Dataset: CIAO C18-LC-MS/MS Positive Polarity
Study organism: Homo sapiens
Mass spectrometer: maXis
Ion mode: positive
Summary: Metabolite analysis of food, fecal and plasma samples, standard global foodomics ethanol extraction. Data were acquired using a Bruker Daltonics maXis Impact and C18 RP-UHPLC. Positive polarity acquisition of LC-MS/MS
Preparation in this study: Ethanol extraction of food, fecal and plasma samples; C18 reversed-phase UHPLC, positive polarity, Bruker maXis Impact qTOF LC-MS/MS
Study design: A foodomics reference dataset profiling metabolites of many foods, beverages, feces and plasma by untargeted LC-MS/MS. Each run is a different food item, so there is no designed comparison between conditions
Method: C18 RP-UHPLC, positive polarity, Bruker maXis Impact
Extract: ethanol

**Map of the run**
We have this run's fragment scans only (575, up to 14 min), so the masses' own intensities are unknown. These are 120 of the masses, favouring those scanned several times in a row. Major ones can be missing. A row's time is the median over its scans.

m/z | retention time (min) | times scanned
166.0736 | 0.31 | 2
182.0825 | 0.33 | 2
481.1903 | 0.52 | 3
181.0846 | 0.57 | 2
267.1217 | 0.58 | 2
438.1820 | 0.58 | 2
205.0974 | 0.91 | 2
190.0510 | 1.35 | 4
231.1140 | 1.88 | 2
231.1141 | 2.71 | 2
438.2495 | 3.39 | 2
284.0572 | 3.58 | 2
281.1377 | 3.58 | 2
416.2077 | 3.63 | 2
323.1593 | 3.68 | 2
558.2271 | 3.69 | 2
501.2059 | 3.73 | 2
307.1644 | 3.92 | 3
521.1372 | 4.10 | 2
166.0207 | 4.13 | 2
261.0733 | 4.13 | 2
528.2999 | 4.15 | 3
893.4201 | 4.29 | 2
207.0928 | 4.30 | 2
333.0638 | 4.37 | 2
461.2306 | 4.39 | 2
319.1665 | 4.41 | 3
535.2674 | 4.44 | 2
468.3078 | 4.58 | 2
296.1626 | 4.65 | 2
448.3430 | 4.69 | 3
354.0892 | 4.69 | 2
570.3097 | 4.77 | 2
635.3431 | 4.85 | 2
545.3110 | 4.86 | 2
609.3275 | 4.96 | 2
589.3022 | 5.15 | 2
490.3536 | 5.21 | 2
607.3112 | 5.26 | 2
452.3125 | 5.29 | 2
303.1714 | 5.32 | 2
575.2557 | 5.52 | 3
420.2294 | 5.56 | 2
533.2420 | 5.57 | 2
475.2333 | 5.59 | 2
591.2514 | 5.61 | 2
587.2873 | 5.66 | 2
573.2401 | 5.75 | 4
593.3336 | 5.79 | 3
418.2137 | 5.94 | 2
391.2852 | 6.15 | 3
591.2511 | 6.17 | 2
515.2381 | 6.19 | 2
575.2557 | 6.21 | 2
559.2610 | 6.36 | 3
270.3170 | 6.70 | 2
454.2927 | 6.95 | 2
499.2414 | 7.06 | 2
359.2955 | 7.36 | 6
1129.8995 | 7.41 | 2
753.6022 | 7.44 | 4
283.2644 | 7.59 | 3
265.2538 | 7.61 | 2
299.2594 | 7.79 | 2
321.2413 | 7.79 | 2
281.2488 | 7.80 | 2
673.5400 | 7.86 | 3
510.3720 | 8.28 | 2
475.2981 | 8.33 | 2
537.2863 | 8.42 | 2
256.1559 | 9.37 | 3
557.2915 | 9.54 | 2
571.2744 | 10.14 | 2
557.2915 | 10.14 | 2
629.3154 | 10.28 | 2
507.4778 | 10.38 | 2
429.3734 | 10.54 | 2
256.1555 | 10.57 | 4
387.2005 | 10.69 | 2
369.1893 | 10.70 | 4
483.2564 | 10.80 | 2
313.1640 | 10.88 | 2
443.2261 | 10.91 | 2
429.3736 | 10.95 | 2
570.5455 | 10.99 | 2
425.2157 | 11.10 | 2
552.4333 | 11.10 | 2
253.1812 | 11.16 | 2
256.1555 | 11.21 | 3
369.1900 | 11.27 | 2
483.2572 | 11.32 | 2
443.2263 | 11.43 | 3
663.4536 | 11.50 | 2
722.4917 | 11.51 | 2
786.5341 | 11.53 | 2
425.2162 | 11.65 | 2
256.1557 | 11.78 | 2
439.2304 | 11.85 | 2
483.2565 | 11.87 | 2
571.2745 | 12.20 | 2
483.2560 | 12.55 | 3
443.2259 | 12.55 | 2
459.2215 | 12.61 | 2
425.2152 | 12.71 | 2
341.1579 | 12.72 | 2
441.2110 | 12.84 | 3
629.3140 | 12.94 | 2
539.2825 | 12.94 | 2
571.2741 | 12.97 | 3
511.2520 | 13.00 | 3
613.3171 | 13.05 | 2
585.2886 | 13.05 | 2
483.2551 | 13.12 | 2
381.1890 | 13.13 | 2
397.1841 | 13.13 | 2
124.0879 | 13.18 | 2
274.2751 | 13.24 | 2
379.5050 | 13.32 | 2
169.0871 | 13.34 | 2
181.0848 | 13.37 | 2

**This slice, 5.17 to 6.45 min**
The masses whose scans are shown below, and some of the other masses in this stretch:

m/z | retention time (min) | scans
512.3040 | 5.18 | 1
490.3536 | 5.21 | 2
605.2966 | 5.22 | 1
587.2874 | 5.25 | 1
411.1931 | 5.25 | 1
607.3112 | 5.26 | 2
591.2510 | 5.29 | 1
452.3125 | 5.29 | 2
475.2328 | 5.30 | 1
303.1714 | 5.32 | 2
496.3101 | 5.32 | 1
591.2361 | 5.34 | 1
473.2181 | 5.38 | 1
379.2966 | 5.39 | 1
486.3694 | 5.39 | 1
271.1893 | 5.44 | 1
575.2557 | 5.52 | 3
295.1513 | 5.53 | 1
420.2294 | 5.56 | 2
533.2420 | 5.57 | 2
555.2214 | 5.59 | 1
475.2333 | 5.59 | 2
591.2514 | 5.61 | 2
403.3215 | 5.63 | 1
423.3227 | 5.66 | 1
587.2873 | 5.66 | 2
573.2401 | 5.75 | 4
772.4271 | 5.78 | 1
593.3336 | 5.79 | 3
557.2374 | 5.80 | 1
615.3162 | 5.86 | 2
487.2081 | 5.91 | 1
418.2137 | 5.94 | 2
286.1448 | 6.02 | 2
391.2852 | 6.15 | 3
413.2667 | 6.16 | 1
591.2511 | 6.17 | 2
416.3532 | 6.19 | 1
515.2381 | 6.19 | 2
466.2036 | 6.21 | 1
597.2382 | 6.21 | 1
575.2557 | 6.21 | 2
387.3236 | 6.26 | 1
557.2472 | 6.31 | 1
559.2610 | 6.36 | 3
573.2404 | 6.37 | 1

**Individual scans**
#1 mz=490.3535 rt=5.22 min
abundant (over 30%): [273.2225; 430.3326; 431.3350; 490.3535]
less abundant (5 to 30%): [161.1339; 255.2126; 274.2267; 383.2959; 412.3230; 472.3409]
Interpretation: Ion C29H48NO5+, likely [M+H]+ of C29H47NO5; structure open. Class: Steroids and steroid derivatives.
Peak formulas, by exact mass: 490.3535: C29H48NO5+ (precursor) | 430.3326: C27H44NO3+ | 412.3230: C27H42NO2+ | 383.2959: C26H39O2+ | 273.2225: C19H29O+ | 255.2126: C19H27+ | 161.1339: C12H17+
Chance of each structure for C29H47NO5 [M+H]+: CC(=O)OC1CC(CO)CNC12OC1CC3C4CCC5CC(O)CCC5(C)C4CCC3(C)C1C2C (in silico), p=15% | CC(=O)OC1CCC2(C)C(CCC3C2CCC2(C)C3CC3OC4(NCC(CO)CC4O)C(C)C32)C1 (in silico), p=3% | other, p=82%

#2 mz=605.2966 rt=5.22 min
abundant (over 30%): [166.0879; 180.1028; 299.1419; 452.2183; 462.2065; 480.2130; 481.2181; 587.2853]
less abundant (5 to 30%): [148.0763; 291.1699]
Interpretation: Ion C33H41N4O7+, likely [M+H]+ of C33H40N4O7; structure open. Class: Tetrapyrroles and derivatives.
Peak formulas, by exact mass: 462.2065: C26H28N3O5+ | 299.1419: C17H19N2O3+ | 291.1699: C11H23N4O5+ | 180.1028: C10H14NO2+ | 166.0879: C9H12NO2+ | 148.0763: C9H10NO+

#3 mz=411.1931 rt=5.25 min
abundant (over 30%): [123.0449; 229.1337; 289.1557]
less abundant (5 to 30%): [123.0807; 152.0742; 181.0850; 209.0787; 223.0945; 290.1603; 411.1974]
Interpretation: Tentative composition C23H27N2O5+. A better scan would help confirm this.
Peak formulas, by exact mass: 411.1974: C23H27N2O5+ (precursor) | 289.1557: C16H21N2O3+ | 229.1337: C14H17N2O+

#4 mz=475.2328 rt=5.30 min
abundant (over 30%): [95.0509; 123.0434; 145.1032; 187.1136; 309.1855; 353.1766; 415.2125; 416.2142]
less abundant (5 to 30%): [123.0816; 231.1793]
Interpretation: Neutral losses: C2H4O2 to 415.2125. Low-mass fragments fit 145.1032 C11H13+, 95.0509 C6H7O+. Tentative formulas, best first: C24H36NaO8+, score 0.11. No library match.

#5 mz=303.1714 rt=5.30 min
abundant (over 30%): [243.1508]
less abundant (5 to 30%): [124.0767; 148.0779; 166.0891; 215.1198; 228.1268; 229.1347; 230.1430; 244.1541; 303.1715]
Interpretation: Composition C17H23N2O3+; not identified further. Class: Tetrapyrroles and derivatives.
Peak formulas, by exact mass: 303.1715: C17H23N2O3+ (precursor) | 243.1508: C15H19N2O+ | 230.1430: C14H18N2O+• | 229.1347: C14H17N2O+ | 228.1268: C14H16N2O+• | 215.1198: C13H15N2O+ | 148.0779: C9H10NO+ | 124.0767: C7H10NO+

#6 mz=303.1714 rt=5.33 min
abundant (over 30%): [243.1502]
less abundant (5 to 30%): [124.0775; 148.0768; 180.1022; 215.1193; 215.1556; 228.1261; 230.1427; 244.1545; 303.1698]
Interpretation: Composition C17H23N2O3+; not identified further. Class: Tetrapyrroles and derivatives.
Peak formulas, by exact mass: 303.1698: C17H23N2O3+ (precursor) | 243.1502: C15H19N2O+ | 230.1427: C14H18N2O+• | 228.1261: C14H16N2O+• | 215.1556: C14H19N2+ | 215.1193: C13H15N2O+ | 180.1022: C10H14NO2+ | 148.0768: C9H10NO+ | 124.0775: C7H10NO+

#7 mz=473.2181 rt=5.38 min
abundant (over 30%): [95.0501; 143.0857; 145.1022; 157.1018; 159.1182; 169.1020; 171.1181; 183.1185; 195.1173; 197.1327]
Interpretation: Low-mass fragments fit 171.1181 C13H15+, 159.1182 C12H15+, 145.1022 C11H13+. Formula: undetermined. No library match.

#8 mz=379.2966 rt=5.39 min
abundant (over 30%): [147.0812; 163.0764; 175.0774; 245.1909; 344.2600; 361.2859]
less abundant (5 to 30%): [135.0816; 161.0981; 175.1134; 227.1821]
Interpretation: Tentative composition C22H39N2O3+.
Peak formulas, by exact mass: 361.2859: C22H37N2O2+ | 344.2600: C22H34NO2+ | 245.1909: C17H25O+ | 175.1134: C12H15O+ | 175.0774: C11H11O2+ | 163.0764: C10H11O2+ | 161.0981: C11H13O+ | 147.0812: C10H11O+ | 135.0816: C9H11O+

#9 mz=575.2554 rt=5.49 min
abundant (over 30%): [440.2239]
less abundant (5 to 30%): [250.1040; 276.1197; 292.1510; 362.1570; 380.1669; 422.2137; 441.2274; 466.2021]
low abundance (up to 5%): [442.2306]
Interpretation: Tentative: para-Hydroxyatorvastatin (C33H35FN2O6, [M+H]+), CC(C)c1c(C(=O)Nc2ccc(O)cc2)c(-c2ccccc2)c(-c2ccc(F)cc2)n1CCC(O)CC(O)CC(=O)O, or a close isomer. Could also be ortho-Hydroxyatorvastatin (CC(C)c1c(C(=O)Nc2ccccc2O)c(-c2ccccc2)c(-c2ccc(F)cc2)n1CCC(O)CC(O)CC(=O)O).
Peak formulas, by exact mass: 466.2021: C30H28NO4+ | 292.1510: C20H19FN+ | 276.1197: C19H15FN+ | 250.1040: C17H13FN+

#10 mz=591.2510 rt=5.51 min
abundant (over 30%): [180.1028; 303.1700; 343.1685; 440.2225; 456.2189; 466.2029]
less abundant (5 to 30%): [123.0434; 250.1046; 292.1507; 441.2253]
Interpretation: Tentatively CC(C)c1c(C(=O)Nc2ccc(O)cc2O)c(-c2ccccc2)c(-c2ccc(F)cc2)n1CCC(O)CC(O)CC(=O)O or a related isomer (C33H35FN2O7, [M+H]+). Class: Pyrroles.
Peak formulas, by exact mass: 292.1507: C20H19FN+ | 250.1046: C17H13FN+ | 180.1028: C10H14NO2+
Chance of each structure for C33H35FN2O7 [M+H]+: CC(C)c1c(C(=O)Nc2ccc(O)cc2O)c(-c2ccccc2)c(-c2ccc(F)cc2)n1CCC(O)CC(O)CC(=O)O, p=16% | CC(C)c1c(C(=O)Nc2ccc(O)cc2)c(-c2ccccc2)c(-c2ccc(F)cc2)n1CCC(O)CC(O)C(O)C(=O)O (in silico), p=3% | CC(CO)c1c(C(=O)Nc2ccc(O)cc2)c(-c2ccccc2)c(-c2ccc(F)cc2)n1CCC(O)CC(O)CC(=O)O (in silico), p=3% | other, p=78%

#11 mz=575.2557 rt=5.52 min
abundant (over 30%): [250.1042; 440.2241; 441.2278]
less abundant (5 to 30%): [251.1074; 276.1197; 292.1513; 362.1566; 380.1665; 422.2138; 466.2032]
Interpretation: C33H35FN2O6, [M+H]+: para-Hydroxyatorvastatin or an isomer (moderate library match). CC(C)c1c(C(=O)Nc2ccc(O)cc2)c(-c2ccccc2)c(-c2ccc(F)cc2)n1CCC(O)CC(O)CC(=O)O The spectrum does not separate it from ortho-Hydroxyatorvastatin (CC(C)c1c(C(=O)Nc2ccccc2O)c(-c2ccccc2)c(-c2ccc(F)cc2)n1CCC(O)CC(O)CC(=O)O).
Peak formulas, by exact mass: 292.1513: C20H19FN+ | 276.1197: C19H15FN+ | 250.1042: C17H13FN+

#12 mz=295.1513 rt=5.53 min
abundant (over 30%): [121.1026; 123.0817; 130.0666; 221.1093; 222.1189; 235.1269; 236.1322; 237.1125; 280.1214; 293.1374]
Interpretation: Low-mass fragments fit 121.1026 C9H13+. Formula: undetermined. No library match.

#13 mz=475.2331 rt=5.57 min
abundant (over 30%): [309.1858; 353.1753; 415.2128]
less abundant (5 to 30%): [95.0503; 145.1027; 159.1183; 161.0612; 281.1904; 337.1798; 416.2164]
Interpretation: Composition C26H35O8+; not identified further.
Peak formulas, by exact mass: 415.2128: C24H31O6+ | 353.1753: C22H25O4+ | 309.1858: C21H25O2+ | 281.1904: C20H25O+ | 161.0612: C10H9O2+ | 159.1183: C12H15+ | 145.1027: C11H13+ | 95.0503: C6H7O+

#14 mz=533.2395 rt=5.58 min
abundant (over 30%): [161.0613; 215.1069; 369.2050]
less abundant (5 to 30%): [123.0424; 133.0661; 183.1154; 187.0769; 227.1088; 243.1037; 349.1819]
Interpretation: Ion C28H37O10+, likely [M+H]+ of C28H36O10; structure open. A better scan would help confirm this.
Peak formulas, by exact mass: 349.1819: C23H25O3+ | 243.1037: C15H15O3+ | 227.1088: C15H15O2+ | 215.1069: C14H15O2+ | 187.0769: C12H11O2+ | 161.0613: C10H9O2+ | 133.0661: C9H9O+
Chance of each structure for C28H36O10 [M+H]+: Nomilinic acid, CC(=O)OC(CC(=O)O)C1(C)C(C(C)(C)O)CC(=O)C2(C)C1CCC1(C)C(c3ccoc3)OC(=O)C3OC312, p=44% | CC(=O)OC(C)(C)C1C(=O)CC2(C)C(CCC3(C)C(c4ccoc4)OC(=O)C4OC432)C1(C)C(O)CC(=O)O, p=5% | CC(=O)OC1CC2C(C)(C)OC(=O)CC(O)C2(C)C2C(O)CC3(C)C(c4ccoc4)OC(=O)C4OC43C12C, p=4% | other, p=47%

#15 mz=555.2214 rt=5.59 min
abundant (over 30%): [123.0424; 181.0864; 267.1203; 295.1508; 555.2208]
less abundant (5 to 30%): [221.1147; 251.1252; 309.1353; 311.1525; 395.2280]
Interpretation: Elutes with scan 14, and together they fit one molecule, C28H36O10, as [M+H]+ there and [M+Na]+ here. That would make the ion C28H36NaO10+.
Peak formulas, by exact mass: 555.2208: C28H36NaO10+ (precursor) | 311.1525: C16H23O6+ | 295.1508: C23H19+ | 267.1203: C21H15+ | 181.0864: C10H13O3+

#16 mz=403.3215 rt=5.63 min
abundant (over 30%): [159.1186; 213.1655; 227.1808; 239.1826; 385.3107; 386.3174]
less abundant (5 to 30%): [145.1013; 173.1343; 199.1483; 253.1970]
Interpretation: Composition C26H43O3+; not identified further. Class: Steroids and steroid derivatives.
Peak formulas, by exact mass: 385.3107: C26H41O2+ | 227.1808: C17H23+ | 213.1655: C16H21+ | 199.1483: C15H19+ | 173.1343: C13H17+ | 159.1186: C12H15+ | 145.1013: C11H13+

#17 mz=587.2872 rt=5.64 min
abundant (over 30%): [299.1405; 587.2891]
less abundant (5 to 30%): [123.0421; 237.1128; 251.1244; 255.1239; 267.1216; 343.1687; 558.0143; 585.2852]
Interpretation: Tentative composition C33H39N4O6+. A better scan would help confirm this.
Peak formulas, by exact mass: 343.1687: C19H23N2O4+ | 299.1405: C17H19N2O3+ | 267.1216: C12H17N3O4+• | 251.1244: C9H19N2O6+
Chance of each structure for C33H38N4O6 [M+H]+: CC=C1C(=Cc2[nH]c(C=c3[nH]c(=CC4=NC(=O)C(CC)=C4C)c(C)c3CCC(=O)O)c(CCC(=O)O)c2C)N=C(O)C1C, p=11% | C=Cc1c(CC2=NC(=O)C(CCC(=O)O)=C2C)[nH]c(Cc2[nH]c(CC3=NC(=O)C(CCC(=O)O)=C3C)c(C)c2CC)c1C, p=4% | other, p=85%

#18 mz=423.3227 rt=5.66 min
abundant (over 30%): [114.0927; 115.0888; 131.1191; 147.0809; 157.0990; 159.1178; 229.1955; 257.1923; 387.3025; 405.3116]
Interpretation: Ion C24H43N2O4+, likely [M+H]+ of C24H42N2O4; structure open.
Peak formulas, by exact mass: 405.3116: C24H41N2O3+ | 387.3025: C24H39N2O2+ | 229.1955: C17H25+ | 159.1178: C12H15+ | 157.0990: C7H13N2O2+ | 147.0809: C10H11O+ | 131.1191: C6H15N2O+ | 114.0927: C6H12NO+

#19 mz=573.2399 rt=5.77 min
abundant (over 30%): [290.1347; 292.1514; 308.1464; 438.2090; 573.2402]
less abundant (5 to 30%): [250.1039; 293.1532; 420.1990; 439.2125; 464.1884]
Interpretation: Tentative composition C33H34FN2O6+. Class: Pyrroles. A better scan would help confirm this.
Peak formulas, by exact mass: 573.2402: C33H34FN2O6+ (precursor) | 292.1514: C20H19FN+ | 290.1347: C20H17FN+ | 250.1039: C17H13FN+

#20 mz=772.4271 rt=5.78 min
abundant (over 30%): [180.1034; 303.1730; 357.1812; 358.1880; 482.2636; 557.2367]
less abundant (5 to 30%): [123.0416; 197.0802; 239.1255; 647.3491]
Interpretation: Formula: undetermined. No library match.

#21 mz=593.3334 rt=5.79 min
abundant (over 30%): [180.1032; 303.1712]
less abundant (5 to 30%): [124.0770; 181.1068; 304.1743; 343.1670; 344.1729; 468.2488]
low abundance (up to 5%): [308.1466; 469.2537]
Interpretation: [M+H]+ of C33H44N4O6; best candidate, uncertain: Urobilinogen, CCC1=C(C)C(Cc2[nH]c(Cc3[nH]c(CC4NC(=O)C(C)=C4CC)c(C)c3CCC(=O)O)c(CCC(=O)O)c2C)NC1=O. Class: Tetrapyrroles and derivatives.
Peak formulas, by exact mass: 344.1729: C14H24N4O6+• | 343.1670: C19H23N2O4+ | 303.1712: C17H23N2O3+ | 180.1032: C10H14NO2+ | 124.0770: C7H10NO+
Chance of each structure for C33H44N4O6 [M+H]+: Urobilinogen, CCC1=C(C)C(Cc2[nH]c(Cc3[nH]c(CC4NC(=O)C(C)=C4CC)c(C)c3CCC(=O)O)c(CCC(=O)O)c2C)NC1=O, p=69% | CCC1=C(C)C(Cc2[nH]c(Cc3[nH]c(CC4NC(=O)C(CC)=C4C)c(C)c3CCC(=O)O)c(CCC(=O)O)c2C)NC1=O, p=6% | other, p=25%

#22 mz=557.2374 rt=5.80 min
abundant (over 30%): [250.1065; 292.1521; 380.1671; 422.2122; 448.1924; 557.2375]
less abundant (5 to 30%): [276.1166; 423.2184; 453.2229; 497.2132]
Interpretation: Tentative formulas, best first: C29H32F3N4O4+, score 0.22. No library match.

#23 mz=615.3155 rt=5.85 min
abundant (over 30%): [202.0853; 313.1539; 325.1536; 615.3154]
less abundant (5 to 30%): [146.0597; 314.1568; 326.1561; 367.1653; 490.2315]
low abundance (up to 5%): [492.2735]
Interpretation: Elutes with scan 21, and together they fit one molecule, C33H44N4O6, as [M+H]+ there and [M+Na]+ here. [M+Na]+ of C33H44N4O6; best candidate, uncertain: Urobilinogen, CCC1=C(C)C(Cc2[nH]c(Cc3[nH]c(CC4NC(=O)C(C)=C4CC)c(C)c3CCC(=O)O)c(CCC(=O)O)c2C)NC1=O. Class: Tetrapyrroles and derivatives.
Peak formulas, by exact mass: 615.3154: C33H44N4NaO6+ (precursor) | 492.2735: C28H39NNaO5+
Chance of each structure for C33H44N4O6 [M+Na]+: Urobilinogen, CCC1=C(C)C(Cc2[nH]c(Cc3[nH]c(CC4NC(=O)C(C)=C4CC)c(C)c3CCC(=O)O)c(CCC(=O)O)c2C)NC1=O, p=53% | CCC1=C(C)C(Cc2[nH]c(Cc3[nH]c(CC4NC(=O)C(CC)=C4C)c(C)c3CCC(=O)O)c(CCC(=O)O)c2C)NC1=O, p=16% | other, p=31%

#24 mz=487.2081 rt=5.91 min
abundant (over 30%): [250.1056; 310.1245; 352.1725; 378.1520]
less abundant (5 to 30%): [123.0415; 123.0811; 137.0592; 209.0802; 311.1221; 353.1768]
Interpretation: Tentative composition C29H28FN2O4+. A better scan would help confirm this.
Peak formulas, by exact mass: 250.1056: C17H13FN+
Chance of each structure for C29H27FN2O4 [M+H]+: CC(C)c1c(C(=O)Nc2ccc(O)cc2)c(-c2ccccc2)c(-c2ccc(F)cc2)n1CCC(=O)O (in silico), p=14% | other, p=86%

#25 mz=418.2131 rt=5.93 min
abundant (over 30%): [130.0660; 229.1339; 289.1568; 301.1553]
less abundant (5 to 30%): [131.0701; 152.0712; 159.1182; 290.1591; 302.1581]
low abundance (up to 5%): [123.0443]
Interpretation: Ion C25H28N3O3+, likely [M+H]+ of C25H27N3O3; structure open.
Peak formulas, by exact mass: 301.1553: C17H21N2O3+ | 289.1568: C16H21N2O3+ | 229.1339: C14H17N2O+ | 159.1182: C12H15+ | 152.0712: C8H10NO2+ | 130.0660: C9H8N+

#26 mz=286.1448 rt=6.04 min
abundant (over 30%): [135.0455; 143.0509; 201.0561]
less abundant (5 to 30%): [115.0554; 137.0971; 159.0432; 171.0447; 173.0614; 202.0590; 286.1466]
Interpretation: [M+H]+ of C17H19NO3. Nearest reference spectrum Piperine, O=C(C=CC=Cc1ccc2c(c1)OCO2)N1CCCCC1; the fit is partial, so an isomer is as likely. Compound class: Alkaloids and derivatives.
Peak formulas, by exact mass: 286.1466: C17H20NO3+ (precursor) | 201.0561: C12H9O3+ | 173.0614: C11H9O2+ | 171.0447: C11H7O2+ | 143.0509: C10H7O+ | 135.0455: C8H7O2+ | 115.0554: C9H7+

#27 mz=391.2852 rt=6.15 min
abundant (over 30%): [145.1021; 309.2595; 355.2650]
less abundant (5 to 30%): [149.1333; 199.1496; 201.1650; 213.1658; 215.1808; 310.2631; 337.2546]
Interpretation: Level 2: 12-Ketolithocholic acid | C24H38O4 | [M+H]+ | CC(CCC(=O)O)C1CCC2C3CCC4CC(O)CCC4(C)C3CC(=O)C12C. (Lipids and lipid-like molecules > Steroids and steroid derivatives).
Peak formulas, by exact mass: 355.2650: C24H35O2+ | 337.2546: C24H33O+ | 309.2595: C23H33+ | 215.1808: C16H23+ | 213.1658: C16H21+ | 201.1650: C15H21+ | 199.1496: C15H19+ | 149.1333: C11H17+ | 145.1021: C11H13+

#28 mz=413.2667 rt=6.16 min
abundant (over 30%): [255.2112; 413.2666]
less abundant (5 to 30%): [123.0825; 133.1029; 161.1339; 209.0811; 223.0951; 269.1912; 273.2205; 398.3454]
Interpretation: Appears at about the same time as scan 27, and together they fit one molecule, C24H38O4, as [M+H]+ there and [M+Na]+ here. The ion is then C24H38NaO4+.
Peak formulas, by exact mass: 413.2666: C24H38NaO4+ (precursor) | 273.2205: C17H30NaO+ | 223.0951: C10H16NaO4+ | 161.1339: C12H17+ | 133.1029: C10H13+
Chance of each structure for C24H38O4 [M+Na]+: Apocholic acid, CC(CCC(=O)O)C1CCC2=C3CCC4CC(O)CCC4(C)C3CC(O)C21C, p=27% | other, p=73%

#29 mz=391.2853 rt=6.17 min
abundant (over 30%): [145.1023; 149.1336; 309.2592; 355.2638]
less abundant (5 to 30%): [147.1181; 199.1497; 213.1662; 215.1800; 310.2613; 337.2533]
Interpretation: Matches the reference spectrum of 12-Ketolithocholic acid. Formula C24H38O4, ion [M+H]+, structure C(CC(=O)O)C(C)C1CCC2C3CCC4CC(O)CCC4(C)C3CC(=O)C12C. Compound class: Lipids and lipid-like molecules > Steroids and steroid derivatives.
Peak formulas, by exact mass: 355.2638: C24H35O2+ | 337.2533: C24H33O+ | 309.2592: C23H33+ | 215.1800: C16H23+ | 213.1662: C16H21+ | 199.1497: C15H19+ | 149.1336: C11H17+ | 147.1181: C11H15+ | 145.1023: C11H13+

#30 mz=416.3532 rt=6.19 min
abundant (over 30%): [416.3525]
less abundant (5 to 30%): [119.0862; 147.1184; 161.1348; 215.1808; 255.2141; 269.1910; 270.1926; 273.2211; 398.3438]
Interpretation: Likely Tomatidine, CC1CCC2(NC1)OC1CC3C4CCC5CC(O)CCC5(C)C4CCC3(C)C1C2C or a close isomer (C27H45NO2, [M+H]+).
Peak formulas, by exact mass: 416.3525: C27H46NO2+ (precursor) | 398.3438: C27H44NO+ | 255.2141: C19H27+ | 215.1808: C16H23+ | 161.1348: C12H17+ | 147.1184: C11H15+ | 119.0862: C9H11+
Chance of each structure for C27H45NO2 [M+H]+: Tomatidine, CC1CCC2(NC1)OC1CC3C4CCC5CC(O)CCC5(C)C4CCC3(C)C1C2C, p=48% | CC1=C(CCC(C)CN)OC2CC3C4CCC5CC(O)CCC5(C)C4CCC3(C)C12, p=31% | Jurubidine, CC1CCC2(OC1)OC1CC3C4CCC5CC(N)CCC5(C)C4CCC3(C)C1C2C, p=6% | other, p=15%

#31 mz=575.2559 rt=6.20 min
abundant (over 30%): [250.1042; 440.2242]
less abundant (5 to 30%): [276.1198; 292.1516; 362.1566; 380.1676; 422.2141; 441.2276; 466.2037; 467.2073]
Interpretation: C33H35FN2O6, [M+H]+: para-Hydroxyatorvastatin or an isomer (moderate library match). CC(C)c1c(C(=O)Nc2ccc(O)cc2)c(-c2ccccc2)c(-c2ccc(F)cc2)n1CCC(O)CC(O)CC(=O)O Alternative with the same formula: ortho-Hydroxyatorvastatin (CC(C)c1c(C(=O)Nc2ccccc2O)c(-c2ccccc2)c(-c2ccc(F)cc2)n1CCC(O)CC(O)CC(=O)O).
Peak formulas, by exact mass: 292.1516: C20H19FN+ | 276.1198: C19H15FN+ | 250.1042: C17H13FN+

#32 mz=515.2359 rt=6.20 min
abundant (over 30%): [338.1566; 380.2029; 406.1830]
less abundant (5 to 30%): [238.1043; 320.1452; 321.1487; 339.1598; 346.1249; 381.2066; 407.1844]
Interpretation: Ion C31H32FN2O4+, likely [M+H]+ of C31H31FN2O4; structure open.
Peak formulas, by exact mass: 346.1249: C22H17FNO2+ | 238.1043: C16H13FN+
Chance of each structure for C31H31FN2O4 [M+H]+: CC(C)c1c(C(=O)Nc2ccc(O)cc2)c(-c2ccccc2)c(-c2ccc(F)cc2)n1CCCCC(=O)O (in silico), p=16% | other, p=84%

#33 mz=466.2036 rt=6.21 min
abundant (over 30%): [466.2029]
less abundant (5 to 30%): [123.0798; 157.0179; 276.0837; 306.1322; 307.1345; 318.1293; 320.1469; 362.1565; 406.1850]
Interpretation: Ion C27H29FNO5+, likely [M+H]+ of C27H28FNO5; structure open. A better scan would help confirm this.
Peak formulas, by exact mass: 466.2029: C27H29FNO5+ (precursor) | 406.1850: C25H25FNO3+ | 320.1469: C21H19FNO+ | 306.1322: C20H17FNO+ | 276.0837: C18H11FNO+
Chance of each structure: CC(C)c1c(C(=O)O)c(-c2ccccc2)c(-c2ccc(F)cc2)n1CCC1CC(O)CC(=O)O1 as [M+H]+, p=7% | CC(C)n1c(CCC2CC(O)CC(=O)O2)c(-c2ccc(F)cc2)c(-c2ccccc2)c1C(=O)O as [M+H]+, p=6% | CC(C)c1c2c(c(-c3ccc(F)cc3)n1CCC(O)CC(O)CC(=O)O)-c1ccccc1C2=O as [M+H]+ (in silico), p=6% | CC(C)c1c(C(=O)O)c(-c2ccccc2)c(-c2ccc(F)cc2)n1CCC(O)CC(O)CC(=O)O as [M+H-H2O]+, p=3% | other, p=78%

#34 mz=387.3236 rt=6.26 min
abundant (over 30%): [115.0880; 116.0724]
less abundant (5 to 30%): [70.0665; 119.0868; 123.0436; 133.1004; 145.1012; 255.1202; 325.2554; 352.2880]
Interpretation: Tentative composition C21H43N2O4+.
Peak formulas, by exact mass: 352.2880: C21H38NO3+ | 145.1012: C11H13+ | 119.0868: C9H11+ | 116.0724: C5H10NO2+ | 115.0880: C5H11N2O+ | 70.0665: C4H8N+

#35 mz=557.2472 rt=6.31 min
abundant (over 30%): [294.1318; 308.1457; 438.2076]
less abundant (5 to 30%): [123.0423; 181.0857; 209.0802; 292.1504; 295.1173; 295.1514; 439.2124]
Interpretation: Tentatively CC(C)c1c(C(=O)Nc2ccccc2)c(-c2ccc(F)cc2)c(-c2ccccc2)n1CCC(O)CC(=O)CC(=O)O or a related isomer (C33H33FN2O5, [M+H]+). Class: Pyrroles. A better scan would help confirm this.
Peak formulas, by exact mass: 438.2076: C29H28NO3+ | 295.1173: C19H16FO2+ | 292.1504: C20H19FN+

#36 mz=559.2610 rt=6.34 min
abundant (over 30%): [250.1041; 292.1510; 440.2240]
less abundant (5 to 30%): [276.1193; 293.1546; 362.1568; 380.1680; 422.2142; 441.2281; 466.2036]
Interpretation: Ion C33H36FN2O5+, likely [M+H]+ of C33H35FN2O5; structure open. Class: Pyrroles.
Peak formulas, by exact mass: 292.1510: C20H19FN+ | 276.1193: C19H15FN+ | 250.1041: C17H13FN+

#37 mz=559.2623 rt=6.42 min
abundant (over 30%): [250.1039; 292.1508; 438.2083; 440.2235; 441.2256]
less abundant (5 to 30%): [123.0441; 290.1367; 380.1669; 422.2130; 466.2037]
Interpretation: Ion C33H36FN2O5+, likely [M+H]+ of C33H35FN2O5; structure open. Class: Pyrroles.
Peak formulas, by exact mass: 292.1508: C20H19FN+ | 290.1367: C20H17FN+ | 250.1039: C17H13FN+

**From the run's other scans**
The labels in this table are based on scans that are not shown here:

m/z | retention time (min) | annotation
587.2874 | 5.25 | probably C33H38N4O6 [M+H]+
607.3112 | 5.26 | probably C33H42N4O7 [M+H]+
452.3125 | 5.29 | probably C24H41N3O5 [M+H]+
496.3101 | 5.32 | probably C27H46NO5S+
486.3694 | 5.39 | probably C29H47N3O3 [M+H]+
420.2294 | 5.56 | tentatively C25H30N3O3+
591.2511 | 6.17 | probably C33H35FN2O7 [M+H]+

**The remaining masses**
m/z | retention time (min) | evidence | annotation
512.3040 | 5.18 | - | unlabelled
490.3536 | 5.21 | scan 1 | probably C29H47NO5 [M+H]+
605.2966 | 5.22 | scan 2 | probably C33H40N4O7 [M+H]+
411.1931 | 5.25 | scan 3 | tentatively C23H27N2O5+
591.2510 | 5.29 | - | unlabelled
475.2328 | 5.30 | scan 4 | unlabelled
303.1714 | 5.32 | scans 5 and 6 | C17H23N2O3+
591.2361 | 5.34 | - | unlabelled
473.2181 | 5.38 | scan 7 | unlabelled
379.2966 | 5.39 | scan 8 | tentatively C22H39N2O3+
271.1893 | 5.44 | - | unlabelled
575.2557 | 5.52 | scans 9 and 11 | tentatively para-Hydroxyatorvastatin or an isomer, C33H35FN2O6 [M+H]+
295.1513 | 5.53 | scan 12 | unlabelled
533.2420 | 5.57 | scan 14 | probably C28H36O10 [M+H]+
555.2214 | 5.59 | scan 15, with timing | probably [M+Na]+ of the molecule that gives 533.2420 (C28H36O10)
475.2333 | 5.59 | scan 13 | C26H35O8+
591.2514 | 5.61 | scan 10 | tentatively CC(C)c1c(C(=O)Nc2ccc(O)cc2O)c(-c2ccccc2)c(-c2ccc(F)cc2)n1CCC(O)CC(O)CC(=O)O or an isomer, C33H35FN2O7 [M+H]+
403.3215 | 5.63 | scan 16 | C26H43O3+
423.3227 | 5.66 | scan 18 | probably C24H42N2O4 [M+H]+
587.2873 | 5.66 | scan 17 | tentatively C33H39N4O6+
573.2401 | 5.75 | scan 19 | tentatively C33H34FN2O6+
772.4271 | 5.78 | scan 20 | unlabelled
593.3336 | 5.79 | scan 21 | tentatively Urobilinogen, C33H44N4O6 [M+H]+
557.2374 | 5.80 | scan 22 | unlabelled
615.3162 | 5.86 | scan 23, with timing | probably [M+Na]+ of the molecule that gives 593.3336 (tentatively Urobilinogen)
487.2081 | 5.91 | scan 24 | tentatively C29H28FN2O4+
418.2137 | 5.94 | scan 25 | probably C25H27N3O3 [M+H]+
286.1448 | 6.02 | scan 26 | tentatively Piperine or an isomer, C17H19NO3 [M+H]+
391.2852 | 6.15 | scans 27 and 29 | putatively 12-Ketolithocholic acid, C24H38O4 [M+H]+
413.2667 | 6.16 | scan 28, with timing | probably [M+Na]+ of the molecule that gives 391.2852 (putatively 12-Ketolithocholic acid)
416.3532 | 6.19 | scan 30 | likely Tomatidine or an isomer, C27H45NO2 [M+H]+
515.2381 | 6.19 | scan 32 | probably C31H31FN2O4 [M+H]+
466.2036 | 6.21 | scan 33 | probably C27H28FNO5 [M+H]+
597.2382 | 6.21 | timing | probably [M+Na]+ of the molecule that gives 575.2557 (tentatively para-Hydroxyatorvastatin or an isomer)
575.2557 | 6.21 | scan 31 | tentatively para-Hydroxyatorvastatin or an isomer, C33H35FN2O6 [M+H]+
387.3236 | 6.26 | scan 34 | tentatively C21H43N2O4+
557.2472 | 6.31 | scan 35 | tentatively CC(C)c1c(C(=O)Nc2ccccc2)c(-c2ccc(F)cc2)c(-c2ccccc2)n1CCC(O)CC(=O)CC(=O)O or an isomer, C33H33FN2O5 [M+H]+
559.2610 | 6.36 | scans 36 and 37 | probably C33H35FN2O5 [M+H]+
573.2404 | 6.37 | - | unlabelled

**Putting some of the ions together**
- At 5.57 min, 2 masses probably come from one molecule, C28H36O10: 533.2420 [M+H]+ and 555.2214 [M+Na]+.
- At 5.79 min, 2 masses probably come from one molecule, tentatively Urobilinogen (C33H44N4O6): 593.3336 [M+H]+ and 615.3162 [M+Na]+.
- At 6.15 min, 2 masses probably come from one molecule, putatively 12-Ketolithocholic acid (C24H38O4): 391.2852 [M+H]+ and 413.2667 [M+Na]+.
- At 6.21 min, 2 masses probably come from one molecule, tentatively para-Hydroxyatorvastatin or an isomer (C33H35FN2O6): 575.2557 [M+H]+ and 597.2382 [M+Na]+.